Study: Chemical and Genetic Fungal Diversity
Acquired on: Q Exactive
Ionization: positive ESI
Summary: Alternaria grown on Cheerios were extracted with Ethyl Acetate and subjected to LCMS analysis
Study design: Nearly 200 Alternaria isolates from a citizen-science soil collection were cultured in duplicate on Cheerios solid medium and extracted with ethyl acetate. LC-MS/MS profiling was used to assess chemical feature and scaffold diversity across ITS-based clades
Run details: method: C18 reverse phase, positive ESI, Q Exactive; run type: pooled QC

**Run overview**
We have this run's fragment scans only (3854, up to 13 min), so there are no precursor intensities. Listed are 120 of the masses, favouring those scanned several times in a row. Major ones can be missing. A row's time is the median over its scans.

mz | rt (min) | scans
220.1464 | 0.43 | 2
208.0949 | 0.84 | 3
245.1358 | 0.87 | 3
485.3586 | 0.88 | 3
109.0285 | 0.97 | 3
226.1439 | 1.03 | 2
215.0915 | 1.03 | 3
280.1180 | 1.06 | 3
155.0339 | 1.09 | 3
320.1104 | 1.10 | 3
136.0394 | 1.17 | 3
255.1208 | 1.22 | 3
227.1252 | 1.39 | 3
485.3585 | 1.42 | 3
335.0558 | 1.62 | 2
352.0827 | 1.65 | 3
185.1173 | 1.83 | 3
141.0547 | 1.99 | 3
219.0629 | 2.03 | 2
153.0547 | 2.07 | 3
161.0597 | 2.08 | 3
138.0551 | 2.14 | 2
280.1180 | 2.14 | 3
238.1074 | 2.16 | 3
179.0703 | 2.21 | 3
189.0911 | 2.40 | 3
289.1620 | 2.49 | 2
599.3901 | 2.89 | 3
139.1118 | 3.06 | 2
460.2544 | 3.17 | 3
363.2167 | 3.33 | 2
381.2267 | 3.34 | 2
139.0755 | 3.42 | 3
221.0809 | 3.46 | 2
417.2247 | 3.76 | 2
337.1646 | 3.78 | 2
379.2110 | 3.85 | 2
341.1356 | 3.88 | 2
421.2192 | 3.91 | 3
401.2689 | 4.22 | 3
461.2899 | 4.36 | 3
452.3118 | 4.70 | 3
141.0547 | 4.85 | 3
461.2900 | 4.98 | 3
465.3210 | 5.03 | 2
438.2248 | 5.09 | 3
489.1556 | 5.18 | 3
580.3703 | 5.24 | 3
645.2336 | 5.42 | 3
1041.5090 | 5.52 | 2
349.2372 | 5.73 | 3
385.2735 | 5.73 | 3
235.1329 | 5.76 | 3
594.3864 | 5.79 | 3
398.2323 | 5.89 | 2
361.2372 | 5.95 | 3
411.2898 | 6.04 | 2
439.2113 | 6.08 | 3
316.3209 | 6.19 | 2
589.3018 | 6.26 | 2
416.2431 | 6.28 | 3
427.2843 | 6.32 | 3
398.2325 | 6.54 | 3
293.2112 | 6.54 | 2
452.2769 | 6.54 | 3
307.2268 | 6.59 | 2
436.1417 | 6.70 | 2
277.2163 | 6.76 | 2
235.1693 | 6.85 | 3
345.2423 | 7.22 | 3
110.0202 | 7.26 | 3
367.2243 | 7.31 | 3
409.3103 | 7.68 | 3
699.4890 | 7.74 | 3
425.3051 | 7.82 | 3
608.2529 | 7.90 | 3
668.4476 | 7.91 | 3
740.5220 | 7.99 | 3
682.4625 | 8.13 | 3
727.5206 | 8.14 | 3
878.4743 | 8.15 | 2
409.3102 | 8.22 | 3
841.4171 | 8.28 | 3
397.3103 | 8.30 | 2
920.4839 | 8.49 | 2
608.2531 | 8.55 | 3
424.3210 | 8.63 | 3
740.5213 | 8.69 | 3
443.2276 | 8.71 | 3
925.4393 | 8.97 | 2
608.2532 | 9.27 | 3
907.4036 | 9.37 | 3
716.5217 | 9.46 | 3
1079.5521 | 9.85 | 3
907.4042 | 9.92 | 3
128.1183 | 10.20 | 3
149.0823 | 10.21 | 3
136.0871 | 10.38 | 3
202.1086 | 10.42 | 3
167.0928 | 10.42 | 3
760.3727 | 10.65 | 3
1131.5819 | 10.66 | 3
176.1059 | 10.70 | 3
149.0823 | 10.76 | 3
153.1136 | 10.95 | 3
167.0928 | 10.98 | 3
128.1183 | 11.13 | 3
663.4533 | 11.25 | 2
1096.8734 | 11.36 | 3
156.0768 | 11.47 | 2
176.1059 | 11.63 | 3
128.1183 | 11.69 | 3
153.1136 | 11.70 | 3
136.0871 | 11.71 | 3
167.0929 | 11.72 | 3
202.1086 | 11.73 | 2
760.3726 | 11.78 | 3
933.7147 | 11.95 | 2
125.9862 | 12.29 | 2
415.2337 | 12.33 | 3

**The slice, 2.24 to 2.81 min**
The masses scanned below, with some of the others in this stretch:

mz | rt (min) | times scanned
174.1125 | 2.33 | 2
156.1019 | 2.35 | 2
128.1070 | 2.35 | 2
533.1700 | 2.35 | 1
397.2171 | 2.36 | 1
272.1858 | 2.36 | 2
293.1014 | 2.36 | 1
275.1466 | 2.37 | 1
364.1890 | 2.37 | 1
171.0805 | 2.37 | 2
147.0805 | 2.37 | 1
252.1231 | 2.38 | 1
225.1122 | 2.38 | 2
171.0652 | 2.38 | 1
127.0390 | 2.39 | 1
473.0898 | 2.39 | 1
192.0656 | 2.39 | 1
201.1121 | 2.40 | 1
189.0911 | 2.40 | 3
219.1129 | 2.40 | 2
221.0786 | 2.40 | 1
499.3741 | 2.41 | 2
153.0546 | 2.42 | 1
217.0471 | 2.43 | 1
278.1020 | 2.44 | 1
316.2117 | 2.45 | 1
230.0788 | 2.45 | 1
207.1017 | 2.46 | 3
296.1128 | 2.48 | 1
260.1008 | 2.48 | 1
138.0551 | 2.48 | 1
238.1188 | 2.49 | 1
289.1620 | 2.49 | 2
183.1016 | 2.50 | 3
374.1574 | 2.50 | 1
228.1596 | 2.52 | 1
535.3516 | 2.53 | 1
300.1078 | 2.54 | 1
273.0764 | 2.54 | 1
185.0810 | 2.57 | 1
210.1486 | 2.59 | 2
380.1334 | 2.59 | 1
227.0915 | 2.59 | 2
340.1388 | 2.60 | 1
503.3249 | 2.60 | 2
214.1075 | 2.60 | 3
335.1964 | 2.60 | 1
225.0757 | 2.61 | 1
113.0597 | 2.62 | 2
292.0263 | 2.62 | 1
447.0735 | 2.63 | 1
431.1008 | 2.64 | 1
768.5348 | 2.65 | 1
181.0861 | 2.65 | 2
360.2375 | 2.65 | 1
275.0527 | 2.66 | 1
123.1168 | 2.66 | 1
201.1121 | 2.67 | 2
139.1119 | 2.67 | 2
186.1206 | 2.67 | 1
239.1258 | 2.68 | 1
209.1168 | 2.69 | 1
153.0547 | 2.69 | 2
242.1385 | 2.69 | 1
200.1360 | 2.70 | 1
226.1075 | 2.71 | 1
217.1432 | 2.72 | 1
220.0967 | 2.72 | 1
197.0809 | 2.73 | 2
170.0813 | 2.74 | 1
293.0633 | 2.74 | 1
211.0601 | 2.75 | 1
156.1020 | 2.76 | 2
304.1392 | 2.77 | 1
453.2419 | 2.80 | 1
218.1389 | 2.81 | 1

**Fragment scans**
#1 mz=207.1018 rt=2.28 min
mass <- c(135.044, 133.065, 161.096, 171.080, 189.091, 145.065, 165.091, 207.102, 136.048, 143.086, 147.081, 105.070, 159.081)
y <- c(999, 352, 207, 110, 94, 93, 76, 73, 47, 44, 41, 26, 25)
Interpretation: The ion is C12H15O3+. (p = 1.00).
Chance of each structure for C12H16O4 [M+H-H2O]+:
  1-(1,3-Dihydro-4-hydroxy-1-isobenzofuran, CC(O)C(O)CC1OCc2c(O)cccc21, p=10%
  not listed, p=90%
Fragment ions:
  133.065 = C9H9O+ loss of C3H6O2
  135.044 = C8H7O2+ loss of C4H8O
  143.086 = C11H11+ loss of CH2O2 + H2O
  145.065 = C10H9O+ loss of C2H6O2
  147.081 = C10H11O+ loss of C2H4O2
  161.096 = C11H13O+ loss of CH2O2
  165.091 = C10H13O2+ loss of C2H2O
  171.080 = C12H11O+ loss of 2 H2O
  189.091 = C12H13O2+ loss of H2O
  207.102 = C12H15O3+ precursor

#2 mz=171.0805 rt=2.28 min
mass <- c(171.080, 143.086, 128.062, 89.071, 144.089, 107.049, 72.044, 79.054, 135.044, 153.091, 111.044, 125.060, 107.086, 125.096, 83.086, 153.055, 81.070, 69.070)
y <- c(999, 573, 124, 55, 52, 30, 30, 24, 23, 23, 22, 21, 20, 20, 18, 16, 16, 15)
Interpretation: Ion C12H11O+, likely [M+H]+ of C12H10O; structure open. (p = 0.85).
Fragment ions:
  79.054 = C6H7+ loss of C6H4O
  107.049 = C7H7O+ loss of C5H4
  128.062 = C10H8+•
  143.086 = C11H11+ loss of CO
  171.080 = C12H11O+ precursor

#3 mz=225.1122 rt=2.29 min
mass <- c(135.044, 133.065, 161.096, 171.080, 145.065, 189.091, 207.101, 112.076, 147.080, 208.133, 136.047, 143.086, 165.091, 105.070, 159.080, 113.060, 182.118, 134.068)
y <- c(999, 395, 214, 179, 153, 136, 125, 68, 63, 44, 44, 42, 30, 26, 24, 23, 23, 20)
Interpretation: The ion is C12H17O4+. (p = 1.00).
Fragment ions:
  133.065 = C9H9O+ loss of C3H8O3
  135.044 = C8H7O2+ loss of C4H10O2
  143.086 = C11H11+
  145.065 = C10H9O+
  147.080 = C10H11O+ loss of C2H6O3
  161.096 = C11H13O+ loss of CH2O2 + H2O
  171.080 = C12H11O+ loss of 3 H2O
  189.091 = C12H13O2+ loss of 2 H2O
  207.101 = C12H15O3+ loss of H2O

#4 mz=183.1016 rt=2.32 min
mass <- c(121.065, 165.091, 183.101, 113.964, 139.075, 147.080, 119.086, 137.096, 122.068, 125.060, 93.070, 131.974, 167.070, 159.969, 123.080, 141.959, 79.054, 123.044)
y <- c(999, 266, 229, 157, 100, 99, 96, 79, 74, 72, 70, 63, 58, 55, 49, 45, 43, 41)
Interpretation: The ion is C10H15O3+. (p = 1.00).
Fragment ions:
  79.054 = C6H7+
  93.070 = C7H9+ loss of C3H6O3
  119.086 = C9H11+ loss of CH2O2 + H2O
  121.065 = C8H9O+ loss of C2H6O2
  123.044 = C7H7O2+ loss of C3H8O
  123.080 = C8H11O+ loss of C2H4O2
  125.060 = C7H9O2+ loss of C3H6O
  137.096 = C9H13O+ loss of CH2O2
  139.075 = C8H11O2+ loss of C2H4O
  147.080 = C10H11O+ loss of 2 H2O
  165.091 = C10H13O2+ loss of H2O
  167.070 = C9H11O3+ loss of CH4
  183.101 = C10H15O3+ precursor

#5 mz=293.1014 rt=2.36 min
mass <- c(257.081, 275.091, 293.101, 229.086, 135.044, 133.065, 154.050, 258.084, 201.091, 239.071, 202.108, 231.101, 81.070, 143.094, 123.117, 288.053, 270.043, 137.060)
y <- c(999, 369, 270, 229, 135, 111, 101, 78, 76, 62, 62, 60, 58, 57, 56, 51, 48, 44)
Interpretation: C15H16O6, [M+H]+: Altenuene or an isomer (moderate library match). C1(=O)OC2(C)CC(O)C(O)C=C2c2cc(OC)cc(O)c21. Class: Organoheterocyclic compounds > Benzopyrans.
Fragment ions:
  201.091 = C13H13O2+ loss of C2H4O4
  229.086 = C14H13O3+ loss of CH2O2 + H2O
  231.101 = C14H15O3+ loss of CH2O3
  239.071 = C15H11O3+ loss of 3 H2O
  257.081 = C15H13O4+ loss of 2 H2O
  275.091 = C15H15O5+ loss of H2O
  293.101 = C15H17O6+ precursor

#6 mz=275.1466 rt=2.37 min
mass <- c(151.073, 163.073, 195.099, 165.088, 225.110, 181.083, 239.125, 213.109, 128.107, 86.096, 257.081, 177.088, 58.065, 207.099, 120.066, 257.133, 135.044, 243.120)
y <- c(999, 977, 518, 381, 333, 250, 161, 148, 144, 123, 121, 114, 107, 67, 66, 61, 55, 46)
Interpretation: Ion formula probably C9H19N6O4+. (p = 0.61).
Chance of each structure for C9H18N6O4 [M+H]+:
  COCN(CO)c1nc(N)nc(N(CO)COC)n1 (in silico), p=9%
  COCN(COC)c1nc(N)nc(N(CO)CO)n1, p=7%
  COCNc1nc(NCOC)nc(N(CO)CO)n1, p=4%
  not listed, p=80%
Fragment ions:
  58.065 = C3H8N+
  86.096 = C5H12N+
  120.066 = C4H10NO3+
  163.073 = C6H7N6+
  165.088 = C6H9N6+
  177.088 = C7H9N6+
  181.083 = C6H9N6O+
  195.099 = C7H11N6O+
  207.099 = C8H11N6O+
  213.109 = C7H13N6O2+ loss of C2H6O2
  225.110 = C8H13N6O2+
  239.125 = C9H15N6O2+ loss of 2 H2O
  243.120 = C8H15N6O3+ loss of CH4O

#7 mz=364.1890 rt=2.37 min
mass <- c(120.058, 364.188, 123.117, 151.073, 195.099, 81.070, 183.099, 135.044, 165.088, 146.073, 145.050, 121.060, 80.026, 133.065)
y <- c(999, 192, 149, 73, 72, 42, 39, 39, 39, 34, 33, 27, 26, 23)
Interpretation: Ion C17H31ClNO5+, likely [M+H]+ of C17H30ClNO5; structure open. (p = 0.79).
Chance of each structure for C17H30ClNO5 [M+H]+:
  CC1(C)CC(OC(=O)CCC(=O)OCCO)CC(C)(C)N1CCCl (in silico), p=18%
  not listed, p=82%
Fragment ions:
  81.070 = C6H9+
  120.058 = C5H11ClN+
  123.117 = C9H15+
  364.188 = C17H31ClNO5+ precursor

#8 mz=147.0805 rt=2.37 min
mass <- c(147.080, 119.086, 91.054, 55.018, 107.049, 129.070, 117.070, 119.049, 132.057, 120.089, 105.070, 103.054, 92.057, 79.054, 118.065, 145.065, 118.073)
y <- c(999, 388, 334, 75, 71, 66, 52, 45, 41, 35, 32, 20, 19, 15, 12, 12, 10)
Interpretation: The ion is C10H11O+. (p = 1.00).
Fragment ions:
  55.018 = C3H3O+ loss of C7H8
  91.054 = C7H7+ loss of C3H4O
  103.054 = C8H7+ loss of C2H4O
  105.070 = C8H9+ loss of C2H2O
  107.049 = C7H7O+ loss of C3H4
  117.070 = C9H9+ loss of CH2O
  119.049 = C8H7O+ loss of C2H4
  119.086 = C9H11+ loss of CO
  129.070 = C10H9+ loss of H2O
  132.057 = C9H8O+•
  147.080 = C10H11O+ precursor

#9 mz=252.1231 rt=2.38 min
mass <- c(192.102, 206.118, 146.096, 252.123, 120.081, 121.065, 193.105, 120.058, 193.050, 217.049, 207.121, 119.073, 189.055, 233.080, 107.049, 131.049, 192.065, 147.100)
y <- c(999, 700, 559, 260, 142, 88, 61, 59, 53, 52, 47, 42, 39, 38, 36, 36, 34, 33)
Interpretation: Ion C13H18NO4+, likely [M+H]+ of C13H17NO4; structure open. (p = 1.00). Likely class: Carboxylic acids and derivatives.
Fragment ions:
  120.081 = C8H10N+
  121.065 = C8H9O+
  146.096 = C10H12N+
  192.102 = C11H14NO2+ loss of C2H4O2
  193.050 = C10H9O4+ loss of C3H9N
  206.118 = C12H16NO2+ loss of CH2O2
  252.123 = C13H18NO4+ precursor

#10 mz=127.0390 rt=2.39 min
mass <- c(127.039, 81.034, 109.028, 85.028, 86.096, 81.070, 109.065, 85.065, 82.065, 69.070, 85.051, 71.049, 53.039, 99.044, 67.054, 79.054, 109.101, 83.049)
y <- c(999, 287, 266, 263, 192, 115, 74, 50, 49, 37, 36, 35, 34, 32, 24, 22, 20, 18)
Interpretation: Mass differences fit H2O to 109.028, C2H2O to 85.028, CH2O2 to 81.034, C2H2O3 to 53.039. By mass alone: 109.028 C6H5O2+, 99.044 C5H7O2+, 85.028 C4H5O2+, 83.049 C5H7O+, 81.034 C5H5O+, 79.054 C6H7+, 71.049 C4H7O+, 67.054 C5H7+, 53.039 C4H5+.

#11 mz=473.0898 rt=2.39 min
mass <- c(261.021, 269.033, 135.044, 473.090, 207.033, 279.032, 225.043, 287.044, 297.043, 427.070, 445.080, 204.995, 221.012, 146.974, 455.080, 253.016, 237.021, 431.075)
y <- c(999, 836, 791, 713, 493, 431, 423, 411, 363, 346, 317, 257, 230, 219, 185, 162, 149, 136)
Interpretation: Probably not a sample metabolite as such: calcium adduct ion, CaC17H25N2O9S+. (p = 0.55)

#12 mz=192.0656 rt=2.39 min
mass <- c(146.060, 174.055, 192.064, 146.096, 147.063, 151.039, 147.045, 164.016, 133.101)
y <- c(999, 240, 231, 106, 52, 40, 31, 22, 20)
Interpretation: Likely (2-oxo-2,3-dihydro-1H-indol-3-yl)acetic acid, O=C(O)CC1C(O)=Nc2ccccc21 (C10H9NO3, [M+H]+). (p = 0.76).
Chance of each structure for C10H9NO3 [M+H]+:
  (2-oxo-2,3-dihydro-1H-indol-3-yl)acetic acid, O=C(O)CC1C(O)=Nc2ccccc21, p=76%
  4-hydroxy-1,2-dihydroquinoline-2-carboxylic acid, O=C(O)C1C=C(O)c2ccccc2N1, p=3%
  not listed, p=21%
Fragment ions:
  146.060 = C9H8NO+ loss of CH2O2
  151.039 = C8H7O3+ loss of C2H3N
  174.055 = C10H8NO2+ loss of H2O
  192.064 = C10H10NO3+ precursor

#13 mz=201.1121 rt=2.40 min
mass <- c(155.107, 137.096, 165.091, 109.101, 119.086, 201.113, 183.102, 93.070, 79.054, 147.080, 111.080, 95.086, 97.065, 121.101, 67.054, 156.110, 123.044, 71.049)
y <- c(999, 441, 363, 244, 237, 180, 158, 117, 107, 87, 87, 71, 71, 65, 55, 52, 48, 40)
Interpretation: Level 3: related to the [M+H-H2O]+ ion of Sebacic acid, O=C(O)CCCCCCCCC(=O)O, with +O (+15.9949 Da). 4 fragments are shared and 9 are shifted. Ion formula C10H17O4+. Likely change: an extra oxygen (hydroxylated or oxidized form). The scaffold is a hypothesis.
Fragment ions:
  67.054 = C5H7+
  79.054 = C6H7+
  93.070 = C7H9+
  95.086 = C7H11+
  97.065 = C6H9O+
  111.080 = C7H11O+ loss of C3H6O3
  119.086 = C9H11+
  121.101 = C9H13+ loss of CH4O4
  137.096 = C9H13O+ loss of CH2O2 + H2O
  147.080 = C10H11O+ loss of 3 H2O
  155.107 = C9H15O2+ loss of CH2O2
  165.091 = C10H13O2+ loss of 2 H2O
  183.102 = C10H15O3+ loss of H2O
  201.113 = C10H17O4+ precursor

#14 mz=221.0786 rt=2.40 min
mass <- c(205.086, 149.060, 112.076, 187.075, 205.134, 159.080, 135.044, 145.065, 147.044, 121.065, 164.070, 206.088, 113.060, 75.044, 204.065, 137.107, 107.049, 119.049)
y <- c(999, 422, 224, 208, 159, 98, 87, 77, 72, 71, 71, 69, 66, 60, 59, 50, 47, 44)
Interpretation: Ion formula probably C10H14NaO4+. This scan alone may not settle the call.

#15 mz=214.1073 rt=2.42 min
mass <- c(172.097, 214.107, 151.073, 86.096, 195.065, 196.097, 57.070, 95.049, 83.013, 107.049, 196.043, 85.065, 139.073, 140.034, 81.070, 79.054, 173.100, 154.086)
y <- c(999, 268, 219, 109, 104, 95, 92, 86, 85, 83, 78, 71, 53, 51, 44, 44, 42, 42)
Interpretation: Ion C10H16NO4+, likely [M+H]+ of C10H15NO4; structure open. (p = 0.88).
Fragment ions:
  57.070 = C4H9+
  79.054 = C6H7+
  81.070 = C6H9+
  83.013 = C4H3O2+
  85.065 = C5H9O+
  86.096 = C5H12N+
  95.049 = C6H7O+
  107.049 = C7H7O+
  140.034 = C6H6NO3+ loss of C4H10O
  154.086 = C8H12NO2+ loss of C2H4O2
  172.097 = C8H14NO3+ loss of C2H2O
  196.097 = C10H14NO3+ loss of H2O
  214.107 = C10H16NO4+ precursor

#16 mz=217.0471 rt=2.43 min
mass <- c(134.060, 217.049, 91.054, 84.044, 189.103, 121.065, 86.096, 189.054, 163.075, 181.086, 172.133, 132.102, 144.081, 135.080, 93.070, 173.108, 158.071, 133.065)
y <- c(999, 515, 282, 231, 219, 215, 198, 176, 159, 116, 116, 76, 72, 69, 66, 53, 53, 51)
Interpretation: By mass alone: 121.065 C8H9O+, 93.070 C7H9+, 91.054 C7H7+, 84.044 C4H6NO+. Often a marker: 91.054 (benzyl or tropylium), 84.044 (glutamate or glutamine fragment); isomers are possible.

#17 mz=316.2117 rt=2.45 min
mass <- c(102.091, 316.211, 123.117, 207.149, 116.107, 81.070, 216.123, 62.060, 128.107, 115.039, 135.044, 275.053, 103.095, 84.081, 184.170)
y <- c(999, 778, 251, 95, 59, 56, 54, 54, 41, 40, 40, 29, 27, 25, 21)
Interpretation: Tentatively COC(=O)CCC(=O)OCCN1C(C)(C)CC(O)CC1(C)C or a related isomer (C16H29NO5, [M+H]+). (p = 0.52).
Chance of each structure for C16H29NO5 [M+H]+:
  COC(=O)CCC(=O)OCCN1C(C)(C)CC(O)CC1(C)C, p=20%
  C=C(CC(=O)OC)OOCCN1C(C)(C)CC(O)CC1(C)C, p=6%
  COC(=O)CCC(=O)OCCN1C(C)(C)CCC(O)C1(C)C, p=5%
  COC(=O)CCC(=O)OC1CC(C)(C)N(CCO)C(C)(C)C1 (in silico), p=3%
  not listed, p=66%
Fragment ions:
  62.060 = C2H8NO+
  81.070 = C6H9+
  102.091 = C5H12NO+
  115.039 = C5H7O3+
  116.107 = C6H14NO+
  123.117 = C9H15+
  128.107 = C7H14NO+
  135.044 = C8H7O2+
  216.123 = C10H18NO4+
  316.211 = C16H30NO5+ precursor

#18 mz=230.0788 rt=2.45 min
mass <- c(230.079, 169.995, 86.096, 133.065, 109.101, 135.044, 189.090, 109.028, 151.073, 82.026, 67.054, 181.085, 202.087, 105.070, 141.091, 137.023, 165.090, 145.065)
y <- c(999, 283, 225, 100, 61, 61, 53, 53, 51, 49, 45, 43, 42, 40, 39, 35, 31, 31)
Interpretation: Ion formula probably C11H13NNaO3+. This scan alone may not settle the call.

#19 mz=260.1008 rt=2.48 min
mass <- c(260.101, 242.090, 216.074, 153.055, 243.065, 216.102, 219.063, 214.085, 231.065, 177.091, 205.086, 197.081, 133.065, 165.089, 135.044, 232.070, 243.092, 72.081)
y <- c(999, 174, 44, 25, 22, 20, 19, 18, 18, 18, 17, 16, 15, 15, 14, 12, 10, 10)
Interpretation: Ion formula probably C11H15N3NaO3+. Another ion of the same compound would help confirm this. (p = 0.76).
Fragment ions:
  72.081 = C4H10N+
  133.065 = C9H9O+
  135.044 = C8H7O2+
  153.055 = C8H9O3+
  165.089 = C8H14NaO2+ loss of C3HN3O
  216.074 = C9H11N3NaO2+ loss of C2H4O
  232.070 = C9H11N3NaO3+ loss of C2H4
  242.090 = C11H13N3NaO2+ loss of H2O
  260.101 = C11H15N3NaO3+ precursor

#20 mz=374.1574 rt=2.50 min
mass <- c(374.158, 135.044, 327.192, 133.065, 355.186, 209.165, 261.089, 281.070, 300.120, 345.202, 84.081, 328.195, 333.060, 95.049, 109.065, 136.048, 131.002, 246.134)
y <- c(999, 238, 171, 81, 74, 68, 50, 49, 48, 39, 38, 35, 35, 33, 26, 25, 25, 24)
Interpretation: Ion C18H25NNaO6+, likely [M+Na]+ of C18H25NO6; structure open.

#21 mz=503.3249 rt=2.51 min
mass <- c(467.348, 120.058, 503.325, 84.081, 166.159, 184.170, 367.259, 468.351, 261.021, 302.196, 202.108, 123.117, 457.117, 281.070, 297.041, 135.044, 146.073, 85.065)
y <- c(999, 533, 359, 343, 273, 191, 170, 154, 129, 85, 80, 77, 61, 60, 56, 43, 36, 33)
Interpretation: Mass differences fit HCl to 467.348. By mass alone: 166.159 C11H20N+, 123.117 C9H15+, 84.081 C5H10N+. Often a marker: 84.081 (lysine or pipecolate immonium); isomers are possible.

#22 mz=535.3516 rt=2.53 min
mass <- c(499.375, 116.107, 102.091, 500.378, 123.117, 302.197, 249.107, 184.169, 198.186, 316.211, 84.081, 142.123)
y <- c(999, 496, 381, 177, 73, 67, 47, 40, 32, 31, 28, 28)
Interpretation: Mass differences fit HCl to 499.375. By mass alone: 123.117 C9H15+, 116.107 C6H14NO+, 102.091 C5H12NO+.

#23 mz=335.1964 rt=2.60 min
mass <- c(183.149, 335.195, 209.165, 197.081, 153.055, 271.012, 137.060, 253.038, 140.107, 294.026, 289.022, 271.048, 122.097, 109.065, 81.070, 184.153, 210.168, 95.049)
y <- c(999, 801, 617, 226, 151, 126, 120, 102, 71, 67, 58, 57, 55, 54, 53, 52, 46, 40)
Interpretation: Ion C18H27N2O4+, likely [M+H]+ of C18H26N2O4; structure open. (p = 0.84).
Fragment ions:
  81.070 = C6H9+
  109.065 = C7H9O+
  122.097 = C8H12N+
  137.060 = C8H9O2+
  140.107 = C8H14NO+
  153.055 = C8H9O3+
  183.149 = C10H19N2O+
  197.081 = C10H13O4+
  209.165 = C12H21N2O+
  335.195 = C18H27N2O4+ precursor

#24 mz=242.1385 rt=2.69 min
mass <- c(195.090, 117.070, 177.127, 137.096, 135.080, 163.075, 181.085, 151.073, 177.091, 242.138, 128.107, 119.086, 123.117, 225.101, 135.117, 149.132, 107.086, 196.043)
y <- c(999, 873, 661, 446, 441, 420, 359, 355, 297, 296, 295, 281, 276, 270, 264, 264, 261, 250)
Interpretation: The ion is C12H20NO4+. (p = 0.95).
Fragment ions:
  107.086 = C8H11+
  117.070 = C9H9+
  119.086 = C9H11+
  123.117 = C9H15+
  135.080 = C9H11O+
  135.117 = C10H15+
  137.096 = C9H13O+
  149.132 = C11H17+ loss of CH3NO4
  163.075 = C10H11O2+
  177.091 = C11H13O2+
  181.085 = C10H13O3+ loss of C2H7NO
  195.090 = C10H13NO3+•
  242.138 = C12H20NO4+ precursor

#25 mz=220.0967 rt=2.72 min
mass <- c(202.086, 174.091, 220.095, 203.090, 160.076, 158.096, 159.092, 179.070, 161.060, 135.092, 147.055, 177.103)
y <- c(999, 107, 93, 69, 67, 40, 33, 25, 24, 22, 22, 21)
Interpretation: The ion is C12H14NO3+. (p = 1.00).
Fragment ions:
  160.076 = C10H10NO+ loss of C2H4O2
  174.091 = C11H12NO+ loss of CH2O2
  202.086 = C12H12NO2+ loss of H2O
  220.095 = C12H14NO3+ precursor

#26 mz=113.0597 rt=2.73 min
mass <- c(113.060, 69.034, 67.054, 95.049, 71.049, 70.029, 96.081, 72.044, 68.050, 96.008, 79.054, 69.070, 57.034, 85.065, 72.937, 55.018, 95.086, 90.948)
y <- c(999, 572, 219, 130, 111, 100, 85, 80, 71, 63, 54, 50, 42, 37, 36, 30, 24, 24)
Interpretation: The ion is C6H9O2+. (p = 1.00).
Chance of each structure for C6H10O3 [M+H-H2O]+:
  (Hydroxyethyl)methacrylate, C=C(C)C(=O)OCCO, p=14%
  not listed, p=86%
Fragment ions:
  55.018 = C3H3O+ loss of C3H6O
  57.034 = C3H5O+ loss of C3H4O
  67.054 = C5H7+ loss of CH2O2
  69.034 = C4H5O+ loss of C2H4O
  69.070 = C5H9+ loss of CO2
  71.049 = C4H7O+ loss of C2H2O
  85.065 = C5H9O+ loss of CO
  95.049 = C6H7O+ loss of H2O
  113.060 = C6H9O2+ precursor

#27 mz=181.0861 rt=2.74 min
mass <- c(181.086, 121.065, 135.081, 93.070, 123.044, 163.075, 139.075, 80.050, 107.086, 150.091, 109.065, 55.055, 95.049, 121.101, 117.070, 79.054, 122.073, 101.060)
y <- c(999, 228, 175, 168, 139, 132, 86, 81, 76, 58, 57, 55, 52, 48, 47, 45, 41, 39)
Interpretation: The ion is C10H13O3+. (p = 1.00).
Fragment ions:
  55.055 = C4H7+
  79.054 = C6H7+
  93.070 = C7H9+ loss of C3H4O3
  95.049 = C6H7O+ loss of C4H6O2
  101.060 = C5H9O2+ loss of C5H4O
  107.086 = C8H11+ loss of C2H2O3
  109.065 = C7H9O+ loss of C3H4O2
  117.070 = C9H9+ loss of CH2O2 + H2O
  121.065 = C8H9O+ loss of C2H4O2
  122.073 = C8H10O+•
  123.044 = C7H7O2+ loss of C3H6O
  135.081 = C9H11O+ loss of CH2O2
  139.075 = C8H11O2+ loss of C2H2O
  163.075 = C10H11O2+ loss of H2O
  181.086 = C10H13O3+ precursor

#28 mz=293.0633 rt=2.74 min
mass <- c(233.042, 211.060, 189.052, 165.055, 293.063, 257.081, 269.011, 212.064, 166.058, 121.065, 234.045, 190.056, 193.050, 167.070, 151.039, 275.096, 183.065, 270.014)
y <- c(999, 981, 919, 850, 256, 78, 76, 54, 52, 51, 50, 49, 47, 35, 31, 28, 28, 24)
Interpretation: Ion C12H14NaO7+, likely [M+Na]+ of C12H14O7; structure open. (p = 0.99).
Fragment ions:
  121.065 = C8H9O+
  165.055 = C9H9O3+
  189.052 = C9H10NaO3+
  193.050 = C10H9O4+
  211.060 = C10H11O5+ loss of C2H3NaO2
  233.042 = C10H10NaO5+ loss of C2H4O2
  293.063 = C12H14NaO7+ precursor

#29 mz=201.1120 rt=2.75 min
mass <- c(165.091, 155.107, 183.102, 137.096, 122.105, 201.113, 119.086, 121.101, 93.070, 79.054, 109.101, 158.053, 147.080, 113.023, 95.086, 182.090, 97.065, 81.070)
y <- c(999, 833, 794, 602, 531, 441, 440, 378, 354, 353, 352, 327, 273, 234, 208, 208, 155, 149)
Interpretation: The ion is C10H17O4+. (p = 1.00).
Fragment ions:
  79.054 = C6H7+
  81.070 = C6H9+
  93.070 = C7H9+
  95.086 = C7H11+
  97.065 = C6H9O+
  109.101 = C8H13+ loss of C2H4O4
  113.023 = C5H5O3+ loss of C5H12O
  119.086 = C9H11+
  121.101 = C9H13+ loss of CH4O4
  137.096 = C9H13O+ loss of CH2O2 + H2O
  147.080 = C10H11O+ loss of 3 H2O
  155.107 = C9H15O2+ loss of CH2O2
  165.091 = C10H13O2+ loss of 2 H2O
  183.102 = C10H15O3+ loss of H2O
  201.113 = C10H17O4+ precursor

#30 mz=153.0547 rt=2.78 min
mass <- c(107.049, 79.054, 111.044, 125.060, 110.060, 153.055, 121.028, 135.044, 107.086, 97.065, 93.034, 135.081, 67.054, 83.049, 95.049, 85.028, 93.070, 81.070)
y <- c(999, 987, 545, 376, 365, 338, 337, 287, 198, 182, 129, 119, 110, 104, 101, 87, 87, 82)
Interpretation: The ion is C8H9O3+. (p = 1.00).
Fragment ions:
  67.054 = C5H7+ loss of C3H2O3
  79.054 = C6H7+ loss of C2H2O3
  81.070 = C6H9+ loss of C2O3
  83.049 = C5H7O+ loss of C3H2O2
  85.028 = C4H5O2+ loss of C4H4O
  93.034 = C6H5O+ loss of C2H4O2
  95.049 = C6H7O+ loss of C2H2O2
  97.065 = C6H9O+ loss of C2O2
  107.049 = C7H7O+ loss of CH2O2
  111.044 = C6H7O2+ loss of C2H2O
  121.028 = C7H5O2+ loss of CH4O
  125.060 = C7H9O2+ loss of CO
  135.044 = C8H7O2+ loss of H2O
  153.055 = C8H9O3+ precursor

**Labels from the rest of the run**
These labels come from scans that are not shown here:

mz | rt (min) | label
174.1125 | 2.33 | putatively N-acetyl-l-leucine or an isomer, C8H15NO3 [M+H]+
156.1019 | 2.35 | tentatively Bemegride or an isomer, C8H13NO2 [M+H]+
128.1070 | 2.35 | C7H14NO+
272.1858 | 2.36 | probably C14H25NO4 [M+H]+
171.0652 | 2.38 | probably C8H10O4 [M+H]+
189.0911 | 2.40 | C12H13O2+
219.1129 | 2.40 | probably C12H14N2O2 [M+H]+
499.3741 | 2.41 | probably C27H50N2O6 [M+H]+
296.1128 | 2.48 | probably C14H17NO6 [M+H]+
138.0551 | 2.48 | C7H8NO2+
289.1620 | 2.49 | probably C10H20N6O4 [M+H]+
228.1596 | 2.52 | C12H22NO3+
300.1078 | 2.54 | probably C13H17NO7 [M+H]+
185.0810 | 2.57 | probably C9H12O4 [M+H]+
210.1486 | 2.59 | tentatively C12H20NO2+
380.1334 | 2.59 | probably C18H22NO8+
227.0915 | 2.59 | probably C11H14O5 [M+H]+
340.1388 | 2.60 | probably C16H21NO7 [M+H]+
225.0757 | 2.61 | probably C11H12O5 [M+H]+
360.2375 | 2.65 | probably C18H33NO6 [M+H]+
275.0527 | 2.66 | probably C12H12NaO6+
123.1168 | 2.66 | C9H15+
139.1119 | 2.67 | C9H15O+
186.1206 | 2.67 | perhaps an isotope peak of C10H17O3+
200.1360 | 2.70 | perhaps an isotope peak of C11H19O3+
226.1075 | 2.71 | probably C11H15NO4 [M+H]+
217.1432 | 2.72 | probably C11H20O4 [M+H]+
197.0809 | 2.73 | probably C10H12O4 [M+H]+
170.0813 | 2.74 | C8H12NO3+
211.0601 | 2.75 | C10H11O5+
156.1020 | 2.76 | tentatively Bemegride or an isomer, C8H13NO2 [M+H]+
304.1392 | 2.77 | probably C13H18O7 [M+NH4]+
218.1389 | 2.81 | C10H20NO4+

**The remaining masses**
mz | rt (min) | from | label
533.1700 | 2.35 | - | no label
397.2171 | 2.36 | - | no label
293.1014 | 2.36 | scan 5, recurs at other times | tentatively Altenuene or an isomer, C15H16O6 [M+H]+ (perhaps background, or a peak's tail)
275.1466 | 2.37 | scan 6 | tentatively C9H19N6O4+
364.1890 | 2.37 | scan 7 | probably C17H30ClNO5 [M+H]+
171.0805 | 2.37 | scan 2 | probably C12H10O [M+H]+
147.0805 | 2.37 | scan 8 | C10H11O+
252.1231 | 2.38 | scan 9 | probably C13H17NO4 [M+H]+
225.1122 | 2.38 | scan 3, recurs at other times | C12H17O4+ (perhaps background, or a peak's tail)
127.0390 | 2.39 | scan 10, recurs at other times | no label (perhaps background, or a peak's tail)
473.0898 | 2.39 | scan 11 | probably a calcium adduct ion
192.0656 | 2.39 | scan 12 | likely (2-oxo-2,3-dihydro-1H-indol-3-yl)acetic acid, C10H9NO3 [M+H]+
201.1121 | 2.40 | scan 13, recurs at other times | C10H17O4+ (perhaps background, or a peak's tail)
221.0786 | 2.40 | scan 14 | tentatively C10H14NaO4+
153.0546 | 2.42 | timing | probably [M+H-H2O]+ of the molecule that gives 171.0652 (C8H10O4)
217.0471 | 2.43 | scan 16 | no label
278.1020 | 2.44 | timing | probably [M+H-H2O]+ of the molecule that gives 296.1128 (C14H17NO6)
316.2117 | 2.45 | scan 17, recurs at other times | tentatively COC(=O)CCC(=O)OCCN1C(C)(C)CC(O)CC1(C)C or an isomer, C16H29NO5 [M+H]+, usually a lab contaminant (perhaps background, or a peak's tail)
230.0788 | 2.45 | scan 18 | tentatively C11H13NNaO3+
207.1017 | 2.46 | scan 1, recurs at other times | C12H15O3+ (perhaps background, or a peak's tail)
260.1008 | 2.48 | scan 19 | tentatively C11H15N3NaO3+
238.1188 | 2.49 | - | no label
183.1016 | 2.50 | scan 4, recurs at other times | C10H15O3+ (perhaps background, or a peak's tail)
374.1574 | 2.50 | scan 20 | probably C18H25NO6 [M+Na]+
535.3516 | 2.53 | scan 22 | no label
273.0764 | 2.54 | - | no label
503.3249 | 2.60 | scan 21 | no label
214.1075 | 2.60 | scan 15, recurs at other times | probably C10H15NO4 [M+H]+ (perhaps background, or a peak's tail)
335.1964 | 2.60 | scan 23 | probably C18H26N2O4 [M+H]+
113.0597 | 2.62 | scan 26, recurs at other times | C6H9O2+ (perhaps background, or a peak's tail)
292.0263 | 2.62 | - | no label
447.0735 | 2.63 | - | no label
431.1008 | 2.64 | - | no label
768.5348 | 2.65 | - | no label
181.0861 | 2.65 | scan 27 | C10H13O3+
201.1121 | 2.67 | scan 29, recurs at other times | C10H17O4+ (perhaps background, or a peak's tail)
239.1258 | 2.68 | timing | probably [M+Na]+ of the molecule that gives 217.1432 (C11H20O4)
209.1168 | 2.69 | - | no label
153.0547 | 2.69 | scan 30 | C8H9O3+
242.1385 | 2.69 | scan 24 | C12H20NO4+
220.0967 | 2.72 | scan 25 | C12H14NO3+
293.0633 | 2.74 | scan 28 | probably C12H14O7 [M+Na]+
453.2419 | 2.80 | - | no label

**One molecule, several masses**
- At 2.38 min, 2 masses probably come from one molecule, C8H10O4: 171.0652 [M+H]+ and 153.0546 [M+H-H2O]+.
- At 2.48 min, 2 masses probably come from one molecule, C14H17NO6: 296.1128 [M+H]+ and 278.1020 [M+H-H2O]+.
- At 2.72 min, 2 masses probably come from one molecule, C11H20O4: 217.1432 [M+H]+ and 239.1258 [M+Na]+.